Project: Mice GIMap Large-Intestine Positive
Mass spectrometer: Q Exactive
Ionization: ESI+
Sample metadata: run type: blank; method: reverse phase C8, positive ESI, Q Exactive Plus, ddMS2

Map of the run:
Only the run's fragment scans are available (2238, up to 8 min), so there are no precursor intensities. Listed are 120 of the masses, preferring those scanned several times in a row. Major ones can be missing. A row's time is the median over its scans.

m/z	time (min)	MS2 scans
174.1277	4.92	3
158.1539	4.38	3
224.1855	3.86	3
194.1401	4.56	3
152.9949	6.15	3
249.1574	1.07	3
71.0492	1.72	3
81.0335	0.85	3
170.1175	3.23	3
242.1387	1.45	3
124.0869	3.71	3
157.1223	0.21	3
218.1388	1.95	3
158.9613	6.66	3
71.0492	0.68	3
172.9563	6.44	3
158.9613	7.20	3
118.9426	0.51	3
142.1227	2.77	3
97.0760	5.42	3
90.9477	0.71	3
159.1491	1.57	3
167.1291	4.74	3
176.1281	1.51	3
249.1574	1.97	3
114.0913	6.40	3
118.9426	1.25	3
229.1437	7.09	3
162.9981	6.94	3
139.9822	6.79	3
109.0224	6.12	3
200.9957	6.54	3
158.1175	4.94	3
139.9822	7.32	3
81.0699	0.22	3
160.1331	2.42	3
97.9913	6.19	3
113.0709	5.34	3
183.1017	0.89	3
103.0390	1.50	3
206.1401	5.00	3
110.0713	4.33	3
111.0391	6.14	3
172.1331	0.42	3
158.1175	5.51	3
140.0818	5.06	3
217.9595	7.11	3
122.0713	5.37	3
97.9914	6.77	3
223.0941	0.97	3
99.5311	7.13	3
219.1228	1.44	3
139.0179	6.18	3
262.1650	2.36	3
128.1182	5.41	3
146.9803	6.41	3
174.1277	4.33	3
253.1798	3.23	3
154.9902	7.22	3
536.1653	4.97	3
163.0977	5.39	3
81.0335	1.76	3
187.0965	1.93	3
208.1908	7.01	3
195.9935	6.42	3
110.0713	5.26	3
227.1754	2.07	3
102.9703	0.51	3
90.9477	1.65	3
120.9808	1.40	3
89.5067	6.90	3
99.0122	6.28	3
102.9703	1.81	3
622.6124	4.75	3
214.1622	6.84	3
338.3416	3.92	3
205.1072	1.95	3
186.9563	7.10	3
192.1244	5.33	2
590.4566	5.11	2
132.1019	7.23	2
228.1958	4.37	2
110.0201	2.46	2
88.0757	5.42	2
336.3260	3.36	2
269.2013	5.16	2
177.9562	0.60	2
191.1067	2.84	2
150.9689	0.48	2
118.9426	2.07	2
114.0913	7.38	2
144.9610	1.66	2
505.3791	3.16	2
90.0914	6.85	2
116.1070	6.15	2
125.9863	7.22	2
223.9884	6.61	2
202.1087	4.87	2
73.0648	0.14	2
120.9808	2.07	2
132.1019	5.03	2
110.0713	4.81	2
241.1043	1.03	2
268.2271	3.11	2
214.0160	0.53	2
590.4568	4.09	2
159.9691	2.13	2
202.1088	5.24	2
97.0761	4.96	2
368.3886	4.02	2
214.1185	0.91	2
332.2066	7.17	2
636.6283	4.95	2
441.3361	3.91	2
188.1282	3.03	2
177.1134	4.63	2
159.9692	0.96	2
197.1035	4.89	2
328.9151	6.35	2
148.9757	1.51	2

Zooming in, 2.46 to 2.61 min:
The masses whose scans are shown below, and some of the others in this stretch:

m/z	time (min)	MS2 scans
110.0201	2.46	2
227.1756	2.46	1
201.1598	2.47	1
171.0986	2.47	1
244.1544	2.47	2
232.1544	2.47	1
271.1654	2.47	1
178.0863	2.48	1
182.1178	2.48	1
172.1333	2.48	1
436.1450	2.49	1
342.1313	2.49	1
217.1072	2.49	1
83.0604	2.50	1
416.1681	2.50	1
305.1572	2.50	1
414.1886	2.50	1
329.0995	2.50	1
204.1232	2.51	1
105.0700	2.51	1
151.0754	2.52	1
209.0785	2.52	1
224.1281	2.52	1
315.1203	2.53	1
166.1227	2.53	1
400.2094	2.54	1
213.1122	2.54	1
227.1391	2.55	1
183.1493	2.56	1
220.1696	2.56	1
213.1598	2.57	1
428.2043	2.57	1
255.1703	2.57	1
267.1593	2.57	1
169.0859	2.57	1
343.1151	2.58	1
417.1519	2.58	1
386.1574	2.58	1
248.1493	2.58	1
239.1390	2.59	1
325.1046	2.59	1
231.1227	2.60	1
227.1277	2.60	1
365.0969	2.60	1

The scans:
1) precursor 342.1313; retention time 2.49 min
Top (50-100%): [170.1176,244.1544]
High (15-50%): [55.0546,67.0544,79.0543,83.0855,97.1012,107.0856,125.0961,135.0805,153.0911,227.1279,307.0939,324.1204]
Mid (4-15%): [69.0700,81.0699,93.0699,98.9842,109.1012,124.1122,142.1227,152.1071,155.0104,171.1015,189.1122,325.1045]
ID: Ion formula probably C14H25KNO6+. Another ion of the same compound would help confirm this.
Peak formulas, by exact mass: 55.0546: C4H7+; 67.0544: C5H7+; 69.0700: C5H9+; 79.0543: C6H7+; 81.0699: C6H9+; 83.0855: C6H11+; 93.0699: C7H9+; 97.1012: C7H13+; 98.9842: C2H4KO2+; 107.0856: C8H11+; 109.1012: C8H13+; 124.1122: C8H14N+; 125.0961: C8H13O+; 135.0805: C9H11O+; 142.1227: C8H16NO+; 152.1071: C9H14NO+; 153.0911: C9H13O2+; 155.0104: C5H8KO3+; 170.1176: C9H16NO2+; 171.1015: C9H15O3+; 189.1122: C9H17O4+; 227.1279: C12H19O4+; 244.1544: C12H22NO4+; 307.0939: C14H20KO5+; 324.1204: C14H23KNO5+; 325.1045: C14H22KO6+

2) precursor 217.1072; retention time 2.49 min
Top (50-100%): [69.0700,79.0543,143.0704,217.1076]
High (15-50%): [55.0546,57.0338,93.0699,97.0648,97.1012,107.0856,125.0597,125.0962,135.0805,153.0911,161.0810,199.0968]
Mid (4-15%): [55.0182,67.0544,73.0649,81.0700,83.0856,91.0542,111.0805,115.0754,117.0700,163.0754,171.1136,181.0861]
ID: Ion formula probably C10H17O5+.
Peak formulas, by exact mass: 55.0182: C3H3O+; 55.0546: C4H7+; 57.0338: C3H5O+; 67.0544: C5H7+; 69.0700: C5H9+; 73.0649: C4H9O+; 79.0543: C6H7+; 81.0700: C6H9+; 83.0856: C6H11+; 91.0542: C7H7+; 93.0699: C7H9+; 97.0648: C6H9O+; 97.1012: C7H13+; 107.0856: C8H11+; 111.0805: C7H11O+; 115.0754: C6H11O2+; 117.0700: C9H9+; 125.0597: C7H9O2+; 125.0962: C8H13O+; 135.0805: C9H11O+; 143.0704: C7H11O3+; 153.0911: C9H13O2+; 161.0810: C7H13O4+; 163.0754: C10H11O2+; 181.0861: C10H13O3+; 199.0968: C10H15O4+; 217.1076: C10H17O5+ precursor

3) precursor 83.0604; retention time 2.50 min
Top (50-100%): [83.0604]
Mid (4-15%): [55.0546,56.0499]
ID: C4H7N2+; most likely C4H6N2 as [M+H]+. No structure assigned.

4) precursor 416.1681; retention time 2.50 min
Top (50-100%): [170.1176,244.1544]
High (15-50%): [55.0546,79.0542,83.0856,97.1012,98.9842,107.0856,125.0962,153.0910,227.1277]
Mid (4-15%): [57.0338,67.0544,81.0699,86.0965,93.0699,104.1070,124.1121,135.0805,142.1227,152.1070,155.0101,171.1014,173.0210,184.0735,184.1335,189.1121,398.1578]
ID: Fragments with one fitting formula: 171.1014 C9H15O3+, 170.1176 C9H16NO2+, 153.0910 C9H13O2+, 152.1070 C9H14NO+, 142.1227 C8H16NO+, 135.0805 C9H11O+, 125.0962 C8H13O+, 124.1121 C8H14N+, 107.0856 C8H11+, 104.1070 C5H14NO+, 97.1012 C7H13+, 93.0699 C7H9+, 86.0965 C5H12N+, 83.0856 C6H11+, 81.0699 C6H9+, 79.0542 C6H7+, 67.0544 C5H7+, 57.0338 C3H5O+, 55.0546 C4H7+. Tentative formulas, best first: C15H31NO10P+ 0.46; C20H27NNaO7+ 0.37. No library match.

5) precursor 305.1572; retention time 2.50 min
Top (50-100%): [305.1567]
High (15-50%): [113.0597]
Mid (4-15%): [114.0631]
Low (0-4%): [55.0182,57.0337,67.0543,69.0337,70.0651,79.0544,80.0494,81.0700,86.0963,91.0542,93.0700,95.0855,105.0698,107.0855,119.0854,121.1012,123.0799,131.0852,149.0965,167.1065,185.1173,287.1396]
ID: Fragments with one fitting formula: 149.0965 C10H13O+, 131.0852 C10H11+, 121.1012 C9H13+, 113.0597 C6H9O2+, 107.0855 C8H11+, 105.0698 C8H9+, 95.0855 C7H11+, 93.0700 C7H9+, 91.0542 C7H7+, 81.0700 C6H9+, 80.0494 C5H6N+, 79.0544 C6H7+, 70.0651 C4H8N+, 69.0337 C4H5O+, 67.0543 C5H7+, 57.0337 C3H5O+, 55.0182 C3H3O+. No formula scored well. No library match.

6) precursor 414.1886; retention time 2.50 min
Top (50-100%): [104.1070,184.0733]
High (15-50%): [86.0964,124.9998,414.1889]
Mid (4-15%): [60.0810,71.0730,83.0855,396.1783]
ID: Tentatively the lipid LPC 8:1;O2 (C16H32NO9P, [M+H]+).
Peak formulas, by exact mass: 60.0810: C3H10N+; 83.0855: C6H11+; 86.0964: C5H12N+; 104.1070: C5H14NO+; 124.9998: C2H6O4P+; 184.0733: C5H15NO4P+; 396.1783: C16H31NO8P+; 414.1889: C16H33NO9P+ precursor

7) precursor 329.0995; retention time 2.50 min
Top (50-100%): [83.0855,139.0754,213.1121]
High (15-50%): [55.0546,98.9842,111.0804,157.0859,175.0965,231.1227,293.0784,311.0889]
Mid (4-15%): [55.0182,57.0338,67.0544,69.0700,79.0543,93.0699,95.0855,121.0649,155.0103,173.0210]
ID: C11H22O9P+; most likely C11H21O9P as [M+H]+. No structure assigned.
Peak formulas, by exact mass: 55.0182: C3H3O+; 55.0546: C4H7+; 57.0338: C3H5O+; 67.0544: C5H7+; 69.0700: C5H9+; 79.0543: C6H7+; 83.0855: C6H11+; 93.0699: C7H9+; 95.0855: C7H11+; 98.9842: H4O4P+; 111.0804: C7H11O+; 121.0649: C8H9O+; 139.0754: C8H11O2+; 155.0103: C3H8O5P+; 157.0859: C8H13O3+; 173.0210: C3H10O6P+; 175.0965: C8H15O4+; 231.1227: C11H19O5+; 293.0784: C11H18O7P+; 311.0889: C11H20O8P+

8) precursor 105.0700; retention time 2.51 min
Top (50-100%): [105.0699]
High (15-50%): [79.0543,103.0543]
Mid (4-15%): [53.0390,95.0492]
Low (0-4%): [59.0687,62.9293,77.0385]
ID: Composition C8H9+; not identified further.
Peak formulas, by exact mass: 53.0390: C4H5+; 77.0385: C6H5+; 79.0543: C6H7+; 105.0699: C8H9+ precursor

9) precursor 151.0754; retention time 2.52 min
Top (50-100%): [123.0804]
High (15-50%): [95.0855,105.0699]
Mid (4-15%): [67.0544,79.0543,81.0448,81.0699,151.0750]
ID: Composition C9H11O2+; not identified further.
Peak formulas, by exact mass: 67.0544: C5H7+; 79.0543: C6H7+; 81.0699: C6H9+; 95.0855: C7H11+; 105.0699: C8H9+; 123.0804: C8H11O+; 151.0750: C9H11O2+ precursor

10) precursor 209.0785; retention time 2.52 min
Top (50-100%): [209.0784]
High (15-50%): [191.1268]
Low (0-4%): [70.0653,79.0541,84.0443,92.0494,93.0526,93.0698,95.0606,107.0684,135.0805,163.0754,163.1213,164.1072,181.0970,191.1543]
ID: Fragments with one fitting formula: 93.0698 C7H9+, 92.0494 C6H6N+, 84.0443 C4H6NO+, 79.0541 C6H7+, 70.0653 C4H8N+. No formula scored well. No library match.

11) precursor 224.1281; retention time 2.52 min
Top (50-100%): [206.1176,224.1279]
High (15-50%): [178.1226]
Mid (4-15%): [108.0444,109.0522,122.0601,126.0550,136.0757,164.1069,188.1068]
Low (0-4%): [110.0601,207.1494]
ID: Composition C12H18NO3+; not identified further.
Peak formulas, by exact mass: 108.0444: C6H6NO+; 109.0522: C6H7NO+•; 110.0601: C6H8NO+; 122.0601: C7H8NO+; 126.0550: C6H8NO2+; 136.0757: C8H10NO+; 164.1069: C10H14NO+; 178.1226: C11H16NO+; 188.1068: C12H14NO+; 206.1176: C12H16NO2+; 224.1279: C12H18NO3+ precursor

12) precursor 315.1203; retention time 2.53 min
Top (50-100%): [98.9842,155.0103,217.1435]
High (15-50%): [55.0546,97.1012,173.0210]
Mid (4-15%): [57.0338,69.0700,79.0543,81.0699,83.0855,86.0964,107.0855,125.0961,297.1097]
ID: Tentatively the lipid LPA 8:0;O (C11H23O8P, [M+H]+).
Peak formulas, by exact mass: 55.0546: C4H7+; 57.0338: C3H5O+; 69.0700: C5H9+; 79.0543: C6H7+; 81.0699: C6H9+; 83.0855: C6H11+; 97.1012: C7H13+; 98.9842: H4O4P+; 107.0855: C8H11+; 125.0961: C8H13O+; 155.0103: C3H8O5P+; 173.0210: C3H10O6P+; 217.1435: C11H21O4+; 297.1097: C11H22O7P+

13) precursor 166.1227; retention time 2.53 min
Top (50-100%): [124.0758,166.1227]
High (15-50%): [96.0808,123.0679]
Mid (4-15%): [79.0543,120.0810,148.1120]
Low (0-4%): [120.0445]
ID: Composition C10H16NO+; not identified further.
Peak formulas, by exact mass: 79.0543: C6H7+; 96.0808: C6H10N+; 120.0810: C8H10N+; 123.0679: C7H9NO+•; 124.0758: C7H10NO+; 148.1120: C10H14N+; 166.1227: C10H16NO+ precursor

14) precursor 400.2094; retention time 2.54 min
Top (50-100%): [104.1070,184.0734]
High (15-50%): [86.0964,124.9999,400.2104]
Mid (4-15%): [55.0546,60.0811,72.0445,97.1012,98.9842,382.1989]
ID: Tentatively the lipid LPC 8:0;O (C16H34NO8P, [M+H]+).
Peak formulas, by exact mass: 55.0546: C4H7+; 60.0811: C3H10N+; 72.0445: C3H6NO+; 86.0964: C5H12N+; 97.1012: C7H13+; 98.9842: H4O4P+; 104.1070: C5H14NO+; 124.9999: C2H6O4P+; 184.0734: C5H15NO4P+; 382.1989: C16H33NO7P+; 400.2104: C16H35NO8P+ precursor

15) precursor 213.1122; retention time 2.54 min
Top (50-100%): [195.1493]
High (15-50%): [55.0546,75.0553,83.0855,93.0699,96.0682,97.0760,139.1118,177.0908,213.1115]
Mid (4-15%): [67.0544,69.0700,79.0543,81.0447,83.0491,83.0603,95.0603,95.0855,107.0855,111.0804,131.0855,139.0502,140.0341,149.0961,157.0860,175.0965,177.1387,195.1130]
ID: Ion formula probably C11H17O4+.

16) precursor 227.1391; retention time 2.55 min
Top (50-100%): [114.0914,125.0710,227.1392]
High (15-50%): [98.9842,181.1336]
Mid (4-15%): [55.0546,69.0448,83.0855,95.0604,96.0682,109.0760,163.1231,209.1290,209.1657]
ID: C11H19N2O3+; most likely C11H18N2O3 as [M+H]+. No structure assigned.
Peak formulas, by exact mass: 55.0546: C4H7+; 69.0448: C3H5N2+; 83.0855: C6H11+; 95.0604: C5H7N2+; 109.0760: C6H9N2+; 114.0914: C6H12NO+; 125.0710: C6H9N2O+; 163.1231: C10H15N2+; 181.1336: C10H17N2O+; 209.1290: C11H17N2O2+; 227.1392: C11H19N2O3+ precursor

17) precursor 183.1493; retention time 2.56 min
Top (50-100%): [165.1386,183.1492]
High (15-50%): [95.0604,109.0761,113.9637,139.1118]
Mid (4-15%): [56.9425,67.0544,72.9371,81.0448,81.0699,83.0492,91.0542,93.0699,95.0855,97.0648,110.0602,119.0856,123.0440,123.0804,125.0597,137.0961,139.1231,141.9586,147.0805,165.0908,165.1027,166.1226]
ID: C10H19N2O+; most likely C10H18N2O as [M+H]+. No structure assigned.
Peak formulas, by exact mass: 67.0544: C5H7+; 81.0448: C4H5N2+; 81.0699: C6H9+; 83.0492: C5H7O+; 91.0542: C7H7+; 93.0699: C7H9+; 95.0604: C5H7N2+; 95.0855: C7H11+; 97.0648: C6H9O+; 109.0761: C6H9N2+; 110.0602: C6H8NO+; 119.0856: C9H11+; 123.0804: C8H11O+; 137.0961: C9H13O+; 139.1118: C9H15O+; 139.1231: C8H15N2+; 165.1386: C10H17N2+; 166.1226: C10H16NO+; 183.1492: C10H19N2O+ precursor

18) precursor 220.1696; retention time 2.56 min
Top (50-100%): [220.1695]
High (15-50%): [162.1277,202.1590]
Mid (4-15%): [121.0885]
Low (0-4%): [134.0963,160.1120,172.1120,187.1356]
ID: C14H22NO+; most likely C14H21NO as [M+H]+. No structure assigned.
Peak formulas, by exact mass: 121.0885: C8H11N+•; 134.0963: C9H12N+; 160.1120: C11H14N+; 162.1277: C11H16N+; 172.1120: C12H14N+; 202.1590: C14H20N+; 220.1695: C14H22NO+ precursor

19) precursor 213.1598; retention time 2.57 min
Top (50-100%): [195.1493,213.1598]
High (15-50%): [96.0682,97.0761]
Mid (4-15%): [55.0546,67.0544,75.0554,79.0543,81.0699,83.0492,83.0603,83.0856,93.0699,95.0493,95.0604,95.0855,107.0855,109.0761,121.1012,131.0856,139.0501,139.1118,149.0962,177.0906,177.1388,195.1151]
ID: Ion formula probably C11H21N2O2+.
Peak formulas, by exact mass: 55.0546: C4H7+; 67.0544: C5H7+; 75.0554: C2H7N2O+; 79.0543: C6H7+; 81.0699: C6H9+; 83.0492: C5H7O+; 83.0603: C4H7N2+; 83.0856: C6H11+; 93.0699: C7H9+; 95.0493: C6H7O+; 95.0604: C5H7N2+; 95.0855: C7H11+; 97.0761: C5H9N2+; 107.0855: C8H11+; 109.0761: C6H9N2+; 121.1012: C9H13+; 131.0856: C10H11+; 139.1118: C9H15O+; 149.0962: C10H13O+; 177.1388: C11H17N2+; 195.1493: C11H19N2O+; 213.1598: C11H21N2O2+ precursor

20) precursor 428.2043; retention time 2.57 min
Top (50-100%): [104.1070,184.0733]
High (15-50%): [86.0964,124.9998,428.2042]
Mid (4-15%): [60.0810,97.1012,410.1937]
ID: Probably LPC 9:1;O2, C17H34NO9P, as [M+H]+.
Peak formulas, by exact mass: 60.0810: C3H10N+; 86.0964: C5H12N+; 97.1012: C7H13+; 104.1070: C5H14NO+; 124.9998: C2H6O4P+; 184.0733: C5H15NO4P+; 410.1937: C17H33NO8P+; 428.2042: C17H35NO9P+ precursor

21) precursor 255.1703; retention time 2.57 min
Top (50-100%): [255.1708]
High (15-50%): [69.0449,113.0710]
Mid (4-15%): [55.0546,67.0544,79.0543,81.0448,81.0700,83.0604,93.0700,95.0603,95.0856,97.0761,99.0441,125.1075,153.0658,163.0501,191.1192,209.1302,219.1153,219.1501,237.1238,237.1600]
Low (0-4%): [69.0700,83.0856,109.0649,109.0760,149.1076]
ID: Ion formula probably C13H23N2O3+.
Possible structures for C13H22N2O3 [M+H]+ (probability): 0.11 O=C(O)CC(O)CCCCCCCn1ccnc1 (in silico); 0.05 COC(=O)CN(CC#N)CC1(O)CCC(C)CC1; 0.84 something else
Peak formulas, by exact mass: 55.0546: C4H7+; 67.0544: C5H7+; 69.0449: C3H5N2+; 69.0700: C5H9+; 79.0543: C6H7+; 81.0448: C4H5N2+; 81.0700: C6H9+; 83.0604: C4H7N2+; 83.0856: C6H11+; 93.0700: C7H9+; 95.0603: C5H7N2+; 95.0856: C7H11+; 97.0761: C5H9N2+; 99.0441: C5H7O2+; 109.0649: C7H9O+; 109.0760: C6H9N2+; 113.0710: C5H9N2O+; 125.1075: C7H13N2+; 149.1076: C9H13N2+; 153.0658: C7H9N2O2+; 219.1501: C13H19N2O+; 237.1600: C13H21N2O2+; 255.1708: C13H23N2O3+ precursor

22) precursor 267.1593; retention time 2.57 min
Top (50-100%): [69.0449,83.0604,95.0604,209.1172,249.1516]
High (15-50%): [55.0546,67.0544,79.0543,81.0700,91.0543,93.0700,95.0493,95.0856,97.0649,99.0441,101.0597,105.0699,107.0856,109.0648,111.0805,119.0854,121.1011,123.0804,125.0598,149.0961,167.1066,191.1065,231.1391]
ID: Composition C15H23O4+; not identified further.
Peak formulas, by exact mass: 55.0546: C4H7+; 67.0544: C5H7+; 79.0543: C6H7+; 81.0700: C6H9+; 91.0543: C7H7+; 93.0700: C7H9+; 95.0493: C6H7O+; 95.0856: C7H11+; 97.0649: C6H9O+; 99.0441: C5H7O2+; 101.0597: C5H9O2+; 105.0699: C8H9+; 107.0856: C8H11+; 109.0648: C7H9O+; 111.0805: C7H11O+; 119.0854: C9H11+; 121.1011: C9H13+; 123.0804: C8H11O+; 125.0598: C7H9O2+; 149.0961: C10H13O+; 167.1066: C10H15O2+; 191.1065: C12H15O2+; 209.1172: C12H17O3+

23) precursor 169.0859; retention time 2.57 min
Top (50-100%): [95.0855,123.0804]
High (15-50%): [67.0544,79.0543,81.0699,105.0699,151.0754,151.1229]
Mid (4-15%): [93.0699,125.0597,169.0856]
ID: Composition C9H13O3+; not identified further.
Peak formulas, by exact mass: 67.0544: C5H7+; 79.0543: C6H7+; 81.0699: C6H9+; 93.0699: C7H9+; 95.0855: C7H11+; 105.0699: C8H9+; 123.0804: C8H11O+; 125.0597: C7H9O2+; 151.0754: C9H11O2+; 169.0856: C9H13O3+ precursor

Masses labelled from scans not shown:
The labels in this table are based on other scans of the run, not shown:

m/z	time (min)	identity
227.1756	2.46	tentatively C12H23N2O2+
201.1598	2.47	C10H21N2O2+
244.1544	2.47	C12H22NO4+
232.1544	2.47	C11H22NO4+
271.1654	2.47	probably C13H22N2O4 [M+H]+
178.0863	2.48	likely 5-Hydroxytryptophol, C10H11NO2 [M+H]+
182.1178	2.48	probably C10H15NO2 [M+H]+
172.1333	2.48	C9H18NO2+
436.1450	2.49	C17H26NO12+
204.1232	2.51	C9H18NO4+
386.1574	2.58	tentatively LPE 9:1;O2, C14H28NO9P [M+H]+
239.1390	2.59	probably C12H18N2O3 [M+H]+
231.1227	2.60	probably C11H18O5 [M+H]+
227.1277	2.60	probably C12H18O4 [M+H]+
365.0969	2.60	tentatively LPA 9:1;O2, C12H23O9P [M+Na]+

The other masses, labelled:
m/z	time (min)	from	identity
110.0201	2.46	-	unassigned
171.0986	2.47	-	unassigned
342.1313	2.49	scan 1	tentatively C14H25KNO6+
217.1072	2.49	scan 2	tentatively C10H17O5+
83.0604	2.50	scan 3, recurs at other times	probably C4H6N2 [M+H]+ (perhaps background, or a peak's tail)
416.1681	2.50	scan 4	unassigned
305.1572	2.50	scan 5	unassigned
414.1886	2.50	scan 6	tentatively LPC 8:1;O2, C16H32NO9P [M+H]+
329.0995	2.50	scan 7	probably C11H21O9P [M+H]+
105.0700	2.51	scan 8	C8H9+
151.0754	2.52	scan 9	C9H11O2+
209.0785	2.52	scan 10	unassigned
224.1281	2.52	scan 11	C12H18NO3+
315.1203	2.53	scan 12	tentatively LPA 8:0;O, C11H23O8P [M+H]+
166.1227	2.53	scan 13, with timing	probably [M+H-NH3]+ of the molecule that gives 183.1493 (C10H18N2O)
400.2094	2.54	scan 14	tentatively LPC 8:0;O, C16H34NO8P [M+H]+
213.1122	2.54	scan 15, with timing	probably [M+H-H2O]+ of the molecule that gives 231.1227 (C11H18O5)
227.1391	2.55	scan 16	probably C11H18N2O3 [M+H]+
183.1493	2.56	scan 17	probably C10H18N2O [M+H]+
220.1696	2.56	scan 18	probably C14H21NO [M+H]+
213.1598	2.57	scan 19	tentatively C11H21N2O2+
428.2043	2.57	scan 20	likely LPC 9:1;O2, C17H34NO9P [M+H]+
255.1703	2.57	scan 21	tentatively C13H23N2O3+
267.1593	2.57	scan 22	C15H23O4+
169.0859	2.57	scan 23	C9H13O3+
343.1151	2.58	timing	probably [M+H]+ of the molecule that gives 365.0969 (tentatively LPA 9:1;O2)
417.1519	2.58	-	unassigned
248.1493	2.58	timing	probably [M+NH4]+ of the molecule that gives 231.1227 (C11H18O5)
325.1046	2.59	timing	probably [M+H-H2O]+ of the molecule that gives 365.0969 (tentatively LPA 9:1;O2)

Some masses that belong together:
- At 2.56 min, 2 masses probably come from one molecule, C10H18N2O: 183.1493 [M+H]+ and 166.1227 [M+H-NH3]+.
- At 2.60 min, 3 masses probably come from one molecule, C11H18O5: 231.1227 [M+H]+, 248.1493 [M+NH4]+ and 213.1122 [M+H-H2O]+.
- At 2.60 min, 3 masses probably come from one molecule, tentatively LPA 9:1;O2 (C12H23O9P): 365.0969 [M+Na]+, 343.1151 [M+H]+ and 325.1046 [M+H-H2O]+.